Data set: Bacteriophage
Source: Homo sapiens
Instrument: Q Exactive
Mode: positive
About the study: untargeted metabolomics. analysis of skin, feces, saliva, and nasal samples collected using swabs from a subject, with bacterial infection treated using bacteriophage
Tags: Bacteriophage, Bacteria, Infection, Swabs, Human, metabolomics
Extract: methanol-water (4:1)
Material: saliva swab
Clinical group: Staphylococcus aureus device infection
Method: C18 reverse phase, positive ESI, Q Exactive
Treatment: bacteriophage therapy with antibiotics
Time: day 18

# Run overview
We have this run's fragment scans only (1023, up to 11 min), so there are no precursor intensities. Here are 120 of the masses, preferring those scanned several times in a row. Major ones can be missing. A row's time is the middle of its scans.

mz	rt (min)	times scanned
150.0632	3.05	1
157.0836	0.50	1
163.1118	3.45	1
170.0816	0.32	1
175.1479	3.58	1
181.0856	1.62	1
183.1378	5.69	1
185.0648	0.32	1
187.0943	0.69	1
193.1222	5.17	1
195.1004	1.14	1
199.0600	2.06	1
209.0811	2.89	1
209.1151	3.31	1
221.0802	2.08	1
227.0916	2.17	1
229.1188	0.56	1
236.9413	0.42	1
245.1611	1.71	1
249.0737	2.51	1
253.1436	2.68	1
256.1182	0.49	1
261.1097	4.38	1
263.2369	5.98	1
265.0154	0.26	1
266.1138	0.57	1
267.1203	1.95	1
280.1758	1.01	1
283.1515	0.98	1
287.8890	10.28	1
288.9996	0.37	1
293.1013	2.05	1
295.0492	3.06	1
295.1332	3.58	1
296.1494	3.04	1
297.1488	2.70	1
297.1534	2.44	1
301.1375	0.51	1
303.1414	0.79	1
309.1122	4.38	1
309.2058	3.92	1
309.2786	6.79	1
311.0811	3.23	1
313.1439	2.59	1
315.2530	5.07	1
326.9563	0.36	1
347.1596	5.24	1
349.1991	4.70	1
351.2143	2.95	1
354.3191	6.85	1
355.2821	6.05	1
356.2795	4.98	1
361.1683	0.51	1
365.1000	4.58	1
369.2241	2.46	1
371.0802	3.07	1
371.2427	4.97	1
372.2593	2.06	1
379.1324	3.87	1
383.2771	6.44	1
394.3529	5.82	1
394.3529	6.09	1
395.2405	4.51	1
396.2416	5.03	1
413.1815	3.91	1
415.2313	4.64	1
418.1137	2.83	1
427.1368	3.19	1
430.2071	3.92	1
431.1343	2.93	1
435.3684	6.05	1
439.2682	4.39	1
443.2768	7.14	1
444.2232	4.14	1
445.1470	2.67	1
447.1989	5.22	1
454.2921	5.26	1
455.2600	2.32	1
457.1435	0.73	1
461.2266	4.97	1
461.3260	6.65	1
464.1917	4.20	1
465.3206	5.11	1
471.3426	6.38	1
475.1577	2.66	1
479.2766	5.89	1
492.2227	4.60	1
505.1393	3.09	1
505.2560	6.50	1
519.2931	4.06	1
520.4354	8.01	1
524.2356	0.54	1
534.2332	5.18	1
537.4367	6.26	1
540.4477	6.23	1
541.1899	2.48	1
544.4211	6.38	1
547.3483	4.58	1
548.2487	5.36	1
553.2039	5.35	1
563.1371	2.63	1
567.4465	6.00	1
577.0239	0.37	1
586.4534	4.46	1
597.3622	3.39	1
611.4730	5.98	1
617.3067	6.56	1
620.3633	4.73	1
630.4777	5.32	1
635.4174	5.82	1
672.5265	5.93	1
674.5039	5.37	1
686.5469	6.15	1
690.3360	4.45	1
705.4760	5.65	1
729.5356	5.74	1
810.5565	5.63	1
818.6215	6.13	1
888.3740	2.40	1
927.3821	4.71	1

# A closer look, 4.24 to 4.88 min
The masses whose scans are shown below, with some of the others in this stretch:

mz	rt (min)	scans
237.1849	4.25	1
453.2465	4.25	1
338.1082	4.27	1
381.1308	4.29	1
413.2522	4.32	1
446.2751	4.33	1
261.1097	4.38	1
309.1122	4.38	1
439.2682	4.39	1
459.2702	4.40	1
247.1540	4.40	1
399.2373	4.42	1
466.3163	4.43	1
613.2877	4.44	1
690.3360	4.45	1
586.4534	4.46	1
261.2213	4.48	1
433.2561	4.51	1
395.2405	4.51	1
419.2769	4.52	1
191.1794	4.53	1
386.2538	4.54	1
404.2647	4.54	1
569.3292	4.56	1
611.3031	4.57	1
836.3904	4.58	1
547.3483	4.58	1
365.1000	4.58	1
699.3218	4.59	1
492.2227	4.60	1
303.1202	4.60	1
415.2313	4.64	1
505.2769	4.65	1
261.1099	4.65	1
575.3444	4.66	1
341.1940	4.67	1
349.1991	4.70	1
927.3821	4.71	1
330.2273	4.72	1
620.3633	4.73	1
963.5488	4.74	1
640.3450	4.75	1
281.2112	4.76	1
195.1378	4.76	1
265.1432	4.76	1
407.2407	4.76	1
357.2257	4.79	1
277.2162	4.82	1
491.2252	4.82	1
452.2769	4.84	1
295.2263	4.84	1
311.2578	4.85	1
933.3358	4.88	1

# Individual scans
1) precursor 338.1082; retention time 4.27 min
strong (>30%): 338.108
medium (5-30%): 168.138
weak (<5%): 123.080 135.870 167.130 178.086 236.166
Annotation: Best ion formula, uncertain: C18H18NaO5+. What was isolated is the M+1 isotope of that ion.

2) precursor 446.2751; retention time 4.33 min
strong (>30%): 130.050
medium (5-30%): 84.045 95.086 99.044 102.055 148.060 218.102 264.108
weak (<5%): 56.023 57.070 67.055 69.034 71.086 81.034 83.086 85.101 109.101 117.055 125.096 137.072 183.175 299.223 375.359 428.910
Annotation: Best ion formula, uncertain: C22H40NO8+. (p = 0.71).
Ranked candidates for C22H39NO8 [M+H]+: CCCCCCCCCCCC(=O)OCC(O)COC(=O)C(CCC(=O)O)NC(C)=O, p=0.27; other, p=0.73
Annotated peaks: 57.070 = C4H9+; 69.034 = C4H5O+; 84.045 = C4H6NO+; 95.086 = C7H11+; 99.044 = C5H7O2+; 102.055 = C4H8NO2+; 130.050 = C5H8NO3+; 148.060 = C5H10NO4+; 183.175 = C12H23O+; 218.102 = C9H16NO5+; 264.108 = C10H18NO7+ loss of C12H22O; 299.223 = C17H31O4+ loss of C5H9NO4

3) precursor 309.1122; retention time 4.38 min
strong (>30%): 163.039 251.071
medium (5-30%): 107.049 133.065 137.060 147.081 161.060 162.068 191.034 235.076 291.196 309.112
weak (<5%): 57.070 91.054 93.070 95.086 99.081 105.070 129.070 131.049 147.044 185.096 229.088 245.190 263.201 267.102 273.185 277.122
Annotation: Ion C19H17O4+, likely [M+H]+ of C19H16O4; structure open. (p = 0.94). Likely class: Coumarins and derivatives.
Annotated peaks: 107.049 = C7H7O+; 133.065 = C9H9O+ loss of C10H8O3; 137.060 = C8H9O2+ loss of C11H8O2; 147.081 = C10H11O+ loss of C9H6O3; 161.060 = C10H9O2+ loss of C9H8O2; 163.039 = C9H7O3+ loss of C10H10O; 191.034 = C10H7O4+ loss of C9H10; 235.076 = C16H11O2+ loss of C3H6O2; 251.071 = C16H11O3+ loss of C3H6O; 309.112 = C19H17O4+ precursor

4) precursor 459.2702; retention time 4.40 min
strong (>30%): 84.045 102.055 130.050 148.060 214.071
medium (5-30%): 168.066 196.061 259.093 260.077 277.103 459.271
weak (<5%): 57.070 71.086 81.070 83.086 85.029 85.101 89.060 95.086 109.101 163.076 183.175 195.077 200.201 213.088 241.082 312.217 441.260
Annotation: Tentatively CCCCCCCCCCCC(=O)NC(CCC(=O)NC(CCC(=O)O)C(=O)O)C(=O)O or a related isomer (C22H38N2O8, [M+H]+). (p = 0.56). Likely class: Carboxylic acids and derivatives.
Annotated peaks: 84.045 = C4H6NO+; 95.086 = C7H11+; 102.055 = C4H8NO2+; 130.050 = C5H8NO3+; 148.060 = C5H10NO4+; 168.066 = C8H10NO3+; 196.061 = C9H10NO4+; 200.201 = C12H26NO+; 214.071 = C9H12NO5+; 259.093 = C10H15N2O6+; 260.077 = C10H14NO7+ loss of C12H25NO; 277.103 = C10H17N2O7+ loss of C12H22O; 459.271 = C22H39N2O8+ precursor

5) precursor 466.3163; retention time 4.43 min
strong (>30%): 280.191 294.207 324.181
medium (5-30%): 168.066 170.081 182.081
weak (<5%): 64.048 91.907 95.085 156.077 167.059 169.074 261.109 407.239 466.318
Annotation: Best ion formula, uncertain: C26H44NO6+. (p = 0.65).
Annotated peaks: 95.085 = C7H11+; 168.066 = C8H10NO3+; 170.081 = C8H12NO3+; 182.081 = C9H12NO3+; 280.191 = C16H26NO3+ loss of C10H18O3; 294.207 = C17H28NO3+ loss of C9H16O3; 324.181 = C17H26NO5+ loss of C9H18O; 466.318 = C26H44NO6+ precursor

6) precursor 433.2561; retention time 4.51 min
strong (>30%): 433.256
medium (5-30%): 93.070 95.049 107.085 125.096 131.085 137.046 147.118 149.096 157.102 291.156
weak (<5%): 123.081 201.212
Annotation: Best ion formula, uncertain: C23H38NaO6+. This scan alone may not settle the call. (p = 0.77).
Annotated peaks: 93.070 = C7H9+; 95.049 = C6H7O+; 107.085 = C8H11+; 123.081 = C8H11O+; 125.096 = C8H13O+; 131.085 = C10H11+; 147.118 = C11H15+; 149.096 = C10H13O+; 157.102 = C12H13+; 291.156 = C15H24NaO4+ loss of C8H14O2; 433.256 = C23H38NaO6+ precursor

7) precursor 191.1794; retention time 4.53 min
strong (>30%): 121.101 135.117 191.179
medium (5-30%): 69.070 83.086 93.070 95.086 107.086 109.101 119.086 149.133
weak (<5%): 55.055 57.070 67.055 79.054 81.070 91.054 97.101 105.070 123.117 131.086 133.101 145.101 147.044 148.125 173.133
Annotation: Ion formula C14H23+; adduct and structure open. (p = 1.00).
Annotated peaks: 69.070 = C5H9+ loss of C9H14; 83.086 = C6H11+ loss of C8H12; 93.070 = C7H9+ loss of C7H14; 95.086 = C7H11+ loss of C7H12; 107.086 = C8H11+ loss of C6H12; 109.101 = C8H13+ loss of C6H10; 119.086 = C9H11+ loss of C5H12; 121.101 = C9H13+ loss of C5H10; 135.117 = C10H15+ loss of C4H8; 149.133 = C11H17+ loss of C3H6; 191.179 = C14H23+ precursor

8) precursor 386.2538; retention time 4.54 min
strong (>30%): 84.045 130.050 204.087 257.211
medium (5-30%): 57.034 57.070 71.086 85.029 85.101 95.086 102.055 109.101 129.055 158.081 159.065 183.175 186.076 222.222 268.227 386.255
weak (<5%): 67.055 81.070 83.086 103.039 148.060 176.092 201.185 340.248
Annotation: Ion formula C20H36NO6+; adduct and structure open. (p = 0.99). Likely class: Carboxylic acids and derivatives.
Annotated peaks: 57.034 = C3H5O+; 57.070 = C4H9+; 71.086 = C5H11+; 81.070 = C6H9+; 83.086 = C6H11+; 84.045 = C4H6NO+; 85.029 = C4H5O2+; 85.101 = C6H13+; 95.086 = C7H11+; 102.055 = C4H8NO2+; 103.039 = C4H7O3+; 109.101 = C8H13+; 129.055 = C6H9O3+; 130.050 = C5H8NO3+; 158.081 = C7H12NO3+; 159.065 = C7H11O4+; 183.175 = C12H23O+; 186.076 = C8H12NO4+; 204.087 = C8H14NO5+ loss of C12H22O; 222.222 = C15H28N+ loss of C5H8O6; 257.211 = C15H29O3+ loss of C5H7NO3; 268.227 = C16H30NO2+ loss of C4H6O4; 340.248 = C19H34NO4+ loss of CH2O2; 386.255 = C20H36NO6+ precursor

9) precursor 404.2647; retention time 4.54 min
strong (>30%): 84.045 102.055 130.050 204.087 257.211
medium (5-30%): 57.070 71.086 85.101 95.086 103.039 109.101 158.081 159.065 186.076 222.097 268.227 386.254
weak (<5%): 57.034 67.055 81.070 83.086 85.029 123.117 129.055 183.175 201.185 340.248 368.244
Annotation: Ion C20H38NO7+, likely [M+H]+ of C20H37NO7; structure open. (p = 0.99). Likely class: Carboxylic acids and derivatives.
Annotated peaks: 57.034 = C3H5O+; 57.070 = C4H9+; 71.086 = C5H11+; 83.086 = C6H11+; 84.045 = C4H6NO+; 85.101 = C6H13+; 95.086 = C7H11+; 102.055 = C4H8NO2+; 103.039 = C4H7O3+; 109.101 = C8H13+; 130.050 = C5H8NO3+; 158.081 = C7H12NO3+; 159.065 = C7H11O4+; 183.175 = C12H23O+; 186.076 = C8H12NO4+; 204.087 = C8H14NO5+; 222.097 = C8H16NO6+ loss of C12H22O; 257.211 = C15H29O3+ loss of C5H9NO4; 268.227 = C16H30NO2+ loss of C4H8O5; 386.254 = C20H36NO6+ loss of H2O

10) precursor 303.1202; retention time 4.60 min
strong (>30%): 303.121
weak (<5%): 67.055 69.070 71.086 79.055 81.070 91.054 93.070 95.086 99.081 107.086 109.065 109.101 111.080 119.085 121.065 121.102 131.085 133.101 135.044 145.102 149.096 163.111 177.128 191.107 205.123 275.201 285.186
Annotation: Ion C15H20NaO5+, likely [M+Na]+ of C15H20O5; structure open. (p = 0.92).
Annotated peaks: 67.055 = C5H7+; 69.070 = C5H9+; 71.086 = C5H11+; 79.055 = C6H7+; 81.070 = C6H9+; 91.054 = C7H7+; 93.070 = C7H9+; 95.086 = C7H11+; 99.081 = C6H11O+; 107.086 = C8H11+ loss of C7H9NaO5; 109.065 = C7H9O+ loss of C8H11NaO4; 109.101 = C8H13+ loss of C7H7NaO5; 111.080 = C7H11O+ loss of C8H9NaO4; 119.085 = C9H11+ loss of C6H9NaO5; 121.065 = C8H9O+ loss of C7H11NaO4; 121.102 = C9H13+ loss of C6H7NaO5; 131.085 = C10H11+ loss of C5H9NaO5; 133.101 = C10H13+ loss of C5H7NaO5; 135.044 = C8H7O2+ loss of C7H13NaO3; 145.102 = C11H13+ loss of C4H7NaO5; 149.096 = C10H13O+ loss of C5H7NaO4; 163.111 = C11H15O+ loss of C4H5NaO4; 177.128 = C12H17O+ loss of C3H3NaO4; 191.107 = C12H15O2+ loss of C3H5NaO3; 205.123 = C13H17O2+ loss of C2H3NaO3; 303.121 = C15H20NaO5+ precursor

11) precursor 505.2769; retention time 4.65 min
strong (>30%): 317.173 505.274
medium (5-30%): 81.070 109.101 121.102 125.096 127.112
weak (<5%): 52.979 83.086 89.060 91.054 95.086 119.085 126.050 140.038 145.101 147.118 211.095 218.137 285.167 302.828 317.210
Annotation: Ion C26H42NaO8+, likely [M+Na]+ of C26H42O8; structure open. (p = 0.91).
Annotated peaks: 81.070 = C6H9+; 83.086 = C6H11+; 109.101 = C8H13+; 119.085 = C9H11+; 121.102 = C9H13+; 125.096 = C8H13O+; 127.112 = C8H15O+; 145.101 = C11H13+; 317.173 = C17H26NaO4+ loss of C9H16O4; 317.210 = C18H30NaO3+ loss of C8H12O5; 505.274 = C26H42NaO8+ precursor

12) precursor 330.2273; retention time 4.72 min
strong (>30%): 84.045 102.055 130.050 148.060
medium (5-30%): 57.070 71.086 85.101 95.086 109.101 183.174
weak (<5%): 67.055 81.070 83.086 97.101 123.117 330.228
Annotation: glutamate dodecanoic acid, C17H31NO5, [M+H]+, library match (level 2). SMILES CCCCCCCCCCCC(=O)NC(CCC(=O)O)C(=O)O Chain, branch and double-bond positions are not determined.
Annotated peaks: 57.070 = C4H9+; 67.055 = C5H7+; 71.086 = C5H11+; 81.070 = C6H9+; 83.086 = C6H11+; 84.045 = C4H6NO+; 85.101 = C6H13+; 95.086 = C7H11+; 97.101 = C7H13+; 102.055 = C4H8NO2+; 109.101 = C8H13+; 123.117 = C9H15+; 130.050 = C5H8NO3+; 148.060 = C5H10NO4+ loss of C12H22O; 183.174 = C12H23O+ loss of C5H9NO4; 330.228 = C17H32NO5+ precursor

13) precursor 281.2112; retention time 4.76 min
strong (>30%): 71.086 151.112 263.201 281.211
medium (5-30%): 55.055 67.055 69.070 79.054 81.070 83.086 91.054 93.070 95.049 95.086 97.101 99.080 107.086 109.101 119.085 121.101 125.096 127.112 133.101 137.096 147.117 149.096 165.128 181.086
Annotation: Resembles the [M+H-H2O]+ spectrum of FA 18:3;O2 (m/z 293.2111); the precursor differs by -C. 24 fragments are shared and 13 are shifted. That gives C17H29O3+. Treat the relationship as a lead only.
Annotated peaks: 55.055 = C4H7+; 67.055 = C5H7+; 69.070 = C5H9+; 71.086 = C5H11+; 79.054 = C6H7+; 81.070 = C6H9+; 83.086 = C6H11+ loss of C11H18O3; 91.054 = C7H7+ loss of C10H22O3; 93.070 = C7H9+ loss of C10H20O3; 95.049 = C6H7O+ loss of C11H22O2; 95.086 = C7H11+ loss of C10H18O3; 97.101 = C7H13+ loss of C10H16O3; 99.080 = C6H11O+ loss of C11H18O2; 107.086 = C8H11+ loss of C9H18O3; 109.101 = C8H13+ loss of C9H16O3; 119.085 = C9H11+ loss of C8H18O3; 121.101 = C9H13+ loss of C8H16O3; 125.096 = C8H13O+ loss of C9H16O2; 133.101 = C10H13+ loss of C7H16O3; 137.096 = C9H13O+ loss of C8H16O2; 147.117 = C11H15+ loss of C6H14O3; 149.096 = C10H13O+ loss of C7H16O2; 151.112 = C10H15O+ loss of C7H14O2; 165.128 = C11H17O+ loss of C6H12O2; 263.201 = C17H27O2+ loss of H2O; 281.211 = C17H29O3+ precursor

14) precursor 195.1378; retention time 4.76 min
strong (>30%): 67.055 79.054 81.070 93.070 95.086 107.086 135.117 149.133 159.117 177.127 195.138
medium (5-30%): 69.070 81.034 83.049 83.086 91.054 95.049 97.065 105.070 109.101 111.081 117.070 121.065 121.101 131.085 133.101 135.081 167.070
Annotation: Ion formula C12H19O2+; adduct and structure open. (p = 1.00).
Annotated peaks: 67.055 = C5H7+ loss of C7H12O2; 69.070 = C5H9+ loss of C7H10O2; 79.054 = C6H7+ loss of C6H12O2; 81.034 = C5H5O+ loss of C7H14O; 81.070 = C6H9+ loss of C6H10O2; 83.049 = C5H7O+ loss of C7H12O; 83.086 = C6H11+ loss of C6H8O2; 91.054 = C7H7+ loss of C5H12O2; 93.070 = C7H9+ loss of C5H10O2; 95.049 = C6H7O+ loss of C6H12O; 95.086 = C7H11+ loss of C5H8O2; 97.065 = C6H9O+ loss of C6H10O; 105.070 = C8H9+ loss of C4H10O2; 107.086 = C8H11+ loss of C4H8O2; 109.101 = C8H13+ loss of C4H6O2; 111.081 = C7H11O+ loss of C5H8O; 117.070 = C9H9+; 121.065 = C8H9O+ loss of C4H10O; 121.101 = C9H13+ loss of C3H6O2; 131.085 = C10H11+; 133.101 = C10H13+ loss of C2H6O2; 135.081 = C9H11O+ loss of C3H8O; 135.117 = C10H15+ loss of C2H4O2; 149.133 = C11H17+ loss of CH2O2; 159.117 = C12H15+ loss of 2 H2O; 177.127 = C12H17O+ loss of H2O; 195.138 = C12H19O2+ precursor

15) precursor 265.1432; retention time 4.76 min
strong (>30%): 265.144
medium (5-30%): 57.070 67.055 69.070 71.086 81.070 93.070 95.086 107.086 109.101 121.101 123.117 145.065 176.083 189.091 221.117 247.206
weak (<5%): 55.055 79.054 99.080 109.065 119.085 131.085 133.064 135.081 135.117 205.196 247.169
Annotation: Ion formula C15H21O4+; adduct and structure open. (p = 0.99).
Annotated peaks: 55.055 = C4H7+; 57.070 = C4H9+; 67.055 = C5H7+ loss of C10H14O4; 69.070 = C5H9+ loss of C10H12O4; 71.086 = C5H11+ loss of C10H10O4; 79.054 = C6H7+ loss of C9H14O4; 81.070 = C6H9+ loss of C9H12O4; 93.070 = C7H9+ loss of C8H12O4; 95.086 = C7H11+ loss of C8H10O4; 99.080 = C6H11O+ loss of C9H10O3; 107.086 = C8H11+ loss of C7H10O4; 109.065 = C7H9O+ loss of C8H12O3; 109.101 = C8H13+ loss of C7H8O4; 119.085 = C9H11+ loss of C6H10O4; 121.101 = C9H13+ loss of C6H8O4; 123.117 = C9H15+ loss of C6H6O4; 131.085 = C10H11+ loss of C5H10O4; 133.064 = C9H9O+ loss of C6H12O3; 135.081 = C9H11O+ loss of C6H10O3; 135.117 = C10H15+ loss of C5H6O4; 145.065 = C10H9O+ loss of C5H12O3; 176.083 = C11H12O2+•; 189.091 = C12H13O2+ loss of C3H8O2; 221.117 = C13H17O3+ loss of C2H4O; 265.144 = C15H21O4+ precursor

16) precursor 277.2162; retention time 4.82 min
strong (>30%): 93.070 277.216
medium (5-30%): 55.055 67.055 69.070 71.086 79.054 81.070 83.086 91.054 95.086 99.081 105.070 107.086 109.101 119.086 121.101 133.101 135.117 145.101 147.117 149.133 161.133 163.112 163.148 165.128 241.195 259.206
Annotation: Ion formula C18H29O2+; adduct and structure open. (p = 1.00).
Annotated peaks: 55.055 = C4H7+; 67.055 = C5H7+; 69.070 = C5H9+; 71.086 = C5H11+; 79.054 = C6H7+ loss of C12H22O2; 81.070 = C6H9+ loss of C12H20O2; 83.086 = C6H11+ loss of C12H18O2; 91.054 = C7H7+ loss of C11H22O2; 93.070 = C7H9+ loss of C11H20O2; 95.086 = C7H11+ loss of C11H18O2; 99.081 = C6H11O+ loss of C12H18O; 105.070 = C8H9+ loss of C10H20O2; 107.086 = C8H11+ loss of C10H18O2; 109.101 = C8H13+ loss of C10H16O2; 119.086 = C9H11+ loss of C9H18O2; 121.101 = C9H13+ loss of C9H16O2; 133.101 = C10H13+ loss of C8H16O2; 135.117 = C10H15+ loss of C8H14O2; 145.101 = C11H13+ loss of C7H16O2; 147.117 = C11H15+ loss of C7H14O2; 149.133 = C11H17+ loss of C7H12O2; 161.133 = C12H17+ loss of C6H12O2; 163.112 = C11H15O+ loss of C7H14O; 163.148 = C12H19+ loss of C6H10O2; 165.128 = C11H17O+ loss of C7H12O; 241.195 = C18H25+ loss of 2 H2O; 259.206 = C18H27O+ loss of H2O; 277.216 = C18H29O2+ precursor

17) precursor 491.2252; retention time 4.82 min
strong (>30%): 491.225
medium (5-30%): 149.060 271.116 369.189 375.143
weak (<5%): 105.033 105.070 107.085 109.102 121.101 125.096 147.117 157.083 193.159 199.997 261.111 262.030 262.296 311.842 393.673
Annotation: Ion C24H36NaO9+, likely [M+Na]+ of C24H36O9; structure open. (p = 0.91). Likely class: Benzene and substituted derivatives.
Annotated peaks: 105.033 = C7H5O+; 105.070 = C8H9+; 107.085 = C8H11+; 109.102 = C8H13+; 121.101 = C9H13+; 125.096 = C8H13O+; 147.117 = C11H15+; 149.060 = C9H9O2+; 157.083 = C6H14NaO3+; 193.159 = C13H21O+; 261.111 = C15H17O4+; 271.116 = C11H20NaO6+; 369.189 = C17H30NaO7+ loss of C7H6O2; 491.225 = C24H36NaO9+ precursor

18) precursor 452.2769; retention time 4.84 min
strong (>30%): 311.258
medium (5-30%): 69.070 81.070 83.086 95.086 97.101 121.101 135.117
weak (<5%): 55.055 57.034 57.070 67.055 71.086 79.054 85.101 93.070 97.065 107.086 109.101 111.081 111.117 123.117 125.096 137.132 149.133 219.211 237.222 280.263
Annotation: lysophosphatidylethanolamine; LPE 16:1; C21H42NO7P; [M+H]+.
Annotated peaks: 57.034 = C3H5O+; 67.055 = C5H7+; 69.070 = C5H9+; 81.070 = C6H9+; 83.086 = C6H11+; 95.086 = C7H11+; 97.101 = C7H13+; 121.101 = C9H13+; 135.117 = C10H15+; 311.258 = C19H35O3+ loss of C2H8NO4P

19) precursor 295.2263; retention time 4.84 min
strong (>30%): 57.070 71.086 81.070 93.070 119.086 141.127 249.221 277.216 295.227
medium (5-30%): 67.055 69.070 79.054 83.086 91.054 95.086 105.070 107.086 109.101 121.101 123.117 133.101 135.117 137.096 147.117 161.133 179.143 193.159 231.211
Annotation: Ion formula C18H31O3+; adduct and structure open. (p = 1.00).
Annotated peaks: 57.070 = C4H9+; 67.055 = C5H7+; 69.070 = C5H9+; 71.086 = C5H11+; 79.054 = C6H7+; 81.070 = C6H9+; 83.086 = C6H11+; 91.054 = C7H7+; 93.070 = C7H9+; 95.086 = C7H11+; 105.070 = C8H9+ loss of C10H22O3; 107.086 = C8H11+ loss of C10H20O3; 109.101 = C8H13+ loss of C10H18O3; 119.086 = C9H11+ loss of C9H20O3; 121.101 = C9H13+ loss of C9H18O3; 123.117 = C9H15+ loss of C9H16O3; 133.101 = C10H13+ loss of C8H18O3; 135.117 = C10H15+ loss of C8H16O3; 137.096 = C9H13O+ loss of C9H18O2; 141.127 = C9H17O+ loss of C9H14O2; 147.117 = C11H15+ loss of C7H16O3; 161.133 = C12H17+ loss of C6H14O3; 179.143 = C12H19O+ loss of C6H12O2; 193.159 = C13H21O+ loss of C5H10O2; 231.211 = C17H27+ loss of CH2O2 + H2O; 249.221 = C17H29O+ loss of CH2O2; 277.216 = C18H29O2+ loss of H2O; 295.227 = C18H31O3+ precursor

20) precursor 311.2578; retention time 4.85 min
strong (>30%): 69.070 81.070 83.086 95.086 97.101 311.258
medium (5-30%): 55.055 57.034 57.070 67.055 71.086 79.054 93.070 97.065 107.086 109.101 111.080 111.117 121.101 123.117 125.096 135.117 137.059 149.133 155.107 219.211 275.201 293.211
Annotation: Ion formula C19H35O3+; adduct and structure open. (p = 1.00). Likely class: Glycerolipids. May be an in-source fragment.
Annotated peaks: 55.055 = C4H7+; 57.034 = C3H5O+; 57.070 = C4H9+; 67.055 = C5H7+; 69.070 = C5H9+; 71.086 = C5H11+; 79.054 = C6H7+; 81.070 = C6H9+; 83.086 = C6H11+; 93.070 = C7H9+; 95.086 = C7H11+; 97.065 = C6H9O+; 97.101 = C7H13+; 107.086 = C8H11+; 109.101 = C8H13+; 111.080 = C7H11O+; 111.117 = C8H15+; 121.101 = C9H13+ loss of C10H22O3; 123.117 = C9H15+ loss of C10H20O3; 125.096 = C8H13O+ loss of C11H22O2; 135.117 = C10H15+ loss of C9H20O3; 137.059 = C8H9O2+; 149.133 = C11H17+ loss of C8H18O3; 155.107 = C9H15O2+ loss of C10H20O; 219.211 = C16H27+ loss of C3H8O3; 311.258 = C19H35O3+ precursor

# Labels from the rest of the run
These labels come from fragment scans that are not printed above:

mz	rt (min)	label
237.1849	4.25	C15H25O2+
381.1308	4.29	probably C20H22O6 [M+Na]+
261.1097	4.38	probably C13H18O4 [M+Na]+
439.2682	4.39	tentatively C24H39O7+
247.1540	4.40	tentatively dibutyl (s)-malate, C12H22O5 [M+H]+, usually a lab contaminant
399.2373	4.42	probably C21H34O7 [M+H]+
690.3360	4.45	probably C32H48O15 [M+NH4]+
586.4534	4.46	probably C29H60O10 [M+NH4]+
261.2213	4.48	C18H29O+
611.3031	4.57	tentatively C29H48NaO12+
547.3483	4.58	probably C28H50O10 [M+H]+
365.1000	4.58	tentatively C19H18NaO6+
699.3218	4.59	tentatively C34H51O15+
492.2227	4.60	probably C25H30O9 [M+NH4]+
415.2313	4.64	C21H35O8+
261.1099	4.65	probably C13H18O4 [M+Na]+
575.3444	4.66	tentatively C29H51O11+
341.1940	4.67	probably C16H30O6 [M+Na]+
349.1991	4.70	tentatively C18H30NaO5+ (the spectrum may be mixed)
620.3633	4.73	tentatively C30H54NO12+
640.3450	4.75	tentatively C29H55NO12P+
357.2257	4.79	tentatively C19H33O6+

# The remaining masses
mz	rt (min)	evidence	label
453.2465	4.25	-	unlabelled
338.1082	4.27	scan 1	perhaps an isotope peak of C18H18NaO5+
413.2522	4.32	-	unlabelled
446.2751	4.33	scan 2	tentatively C22H40NO8+
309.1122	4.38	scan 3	probably C19H16O4 [M+H]+
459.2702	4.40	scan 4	tentatively CCCCCCCCCCCC(=O)NC(CCC(=O)NC(CCC(=O)O)C(=O)O)C(=O)O or an isomer, C22H38N2O8 [M+H]+
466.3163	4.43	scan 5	tentatively C26H44NO6+
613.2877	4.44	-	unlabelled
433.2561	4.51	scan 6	tentatively C23H38NaO6+
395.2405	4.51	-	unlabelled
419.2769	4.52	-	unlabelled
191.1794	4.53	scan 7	C14H23+
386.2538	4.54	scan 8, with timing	probably [M+H-H2O]+ of the molecule that gives 404.2647 (C20H37NO7)
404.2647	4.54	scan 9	probably C20H37NO7 [M+H]+
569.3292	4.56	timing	probably [M+Na]+ of the molecule that gives 547.3483 (C28H50O10)
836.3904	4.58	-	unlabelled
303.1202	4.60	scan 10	probably C15H20O5 [M+Na]+
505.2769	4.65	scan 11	probably C26H42O8 [M+Na]+
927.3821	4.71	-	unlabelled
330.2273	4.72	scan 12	putatively glutamate dodecanoic acid or an isomer, C17H31NO5 [M+H]+
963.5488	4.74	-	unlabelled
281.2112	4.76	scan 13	C17H29O3+
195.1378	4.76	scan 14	C12H19O2+
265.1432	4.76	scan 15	C15H21O4+
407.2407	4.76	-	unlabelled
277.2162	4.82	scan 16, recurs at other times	C18H29O2+ (perhaps background, or a peak's tail)
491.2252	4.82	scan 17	probably C24H36O9 [M+Na]+
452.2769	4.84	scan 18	LPE 16:1, C21H42NO7P [M+H]+
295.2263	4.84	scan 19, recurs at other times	C18H31O3+ (perhaps background, or a peak's tail)
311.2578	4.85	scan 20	C19H35O3+
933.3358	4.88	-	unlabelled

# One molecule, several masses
- At 4.54 min, 2 masses probably come from one molecule, C20H37NO7: 404.2647 [M+H]+ and 386.2538 [M+H-H2O]+.
- At 4.58 min, 2 masses probably come from one molecule, C28H50O10: 547.3483 [M+H]+ and 569.3292 [M+Na]+.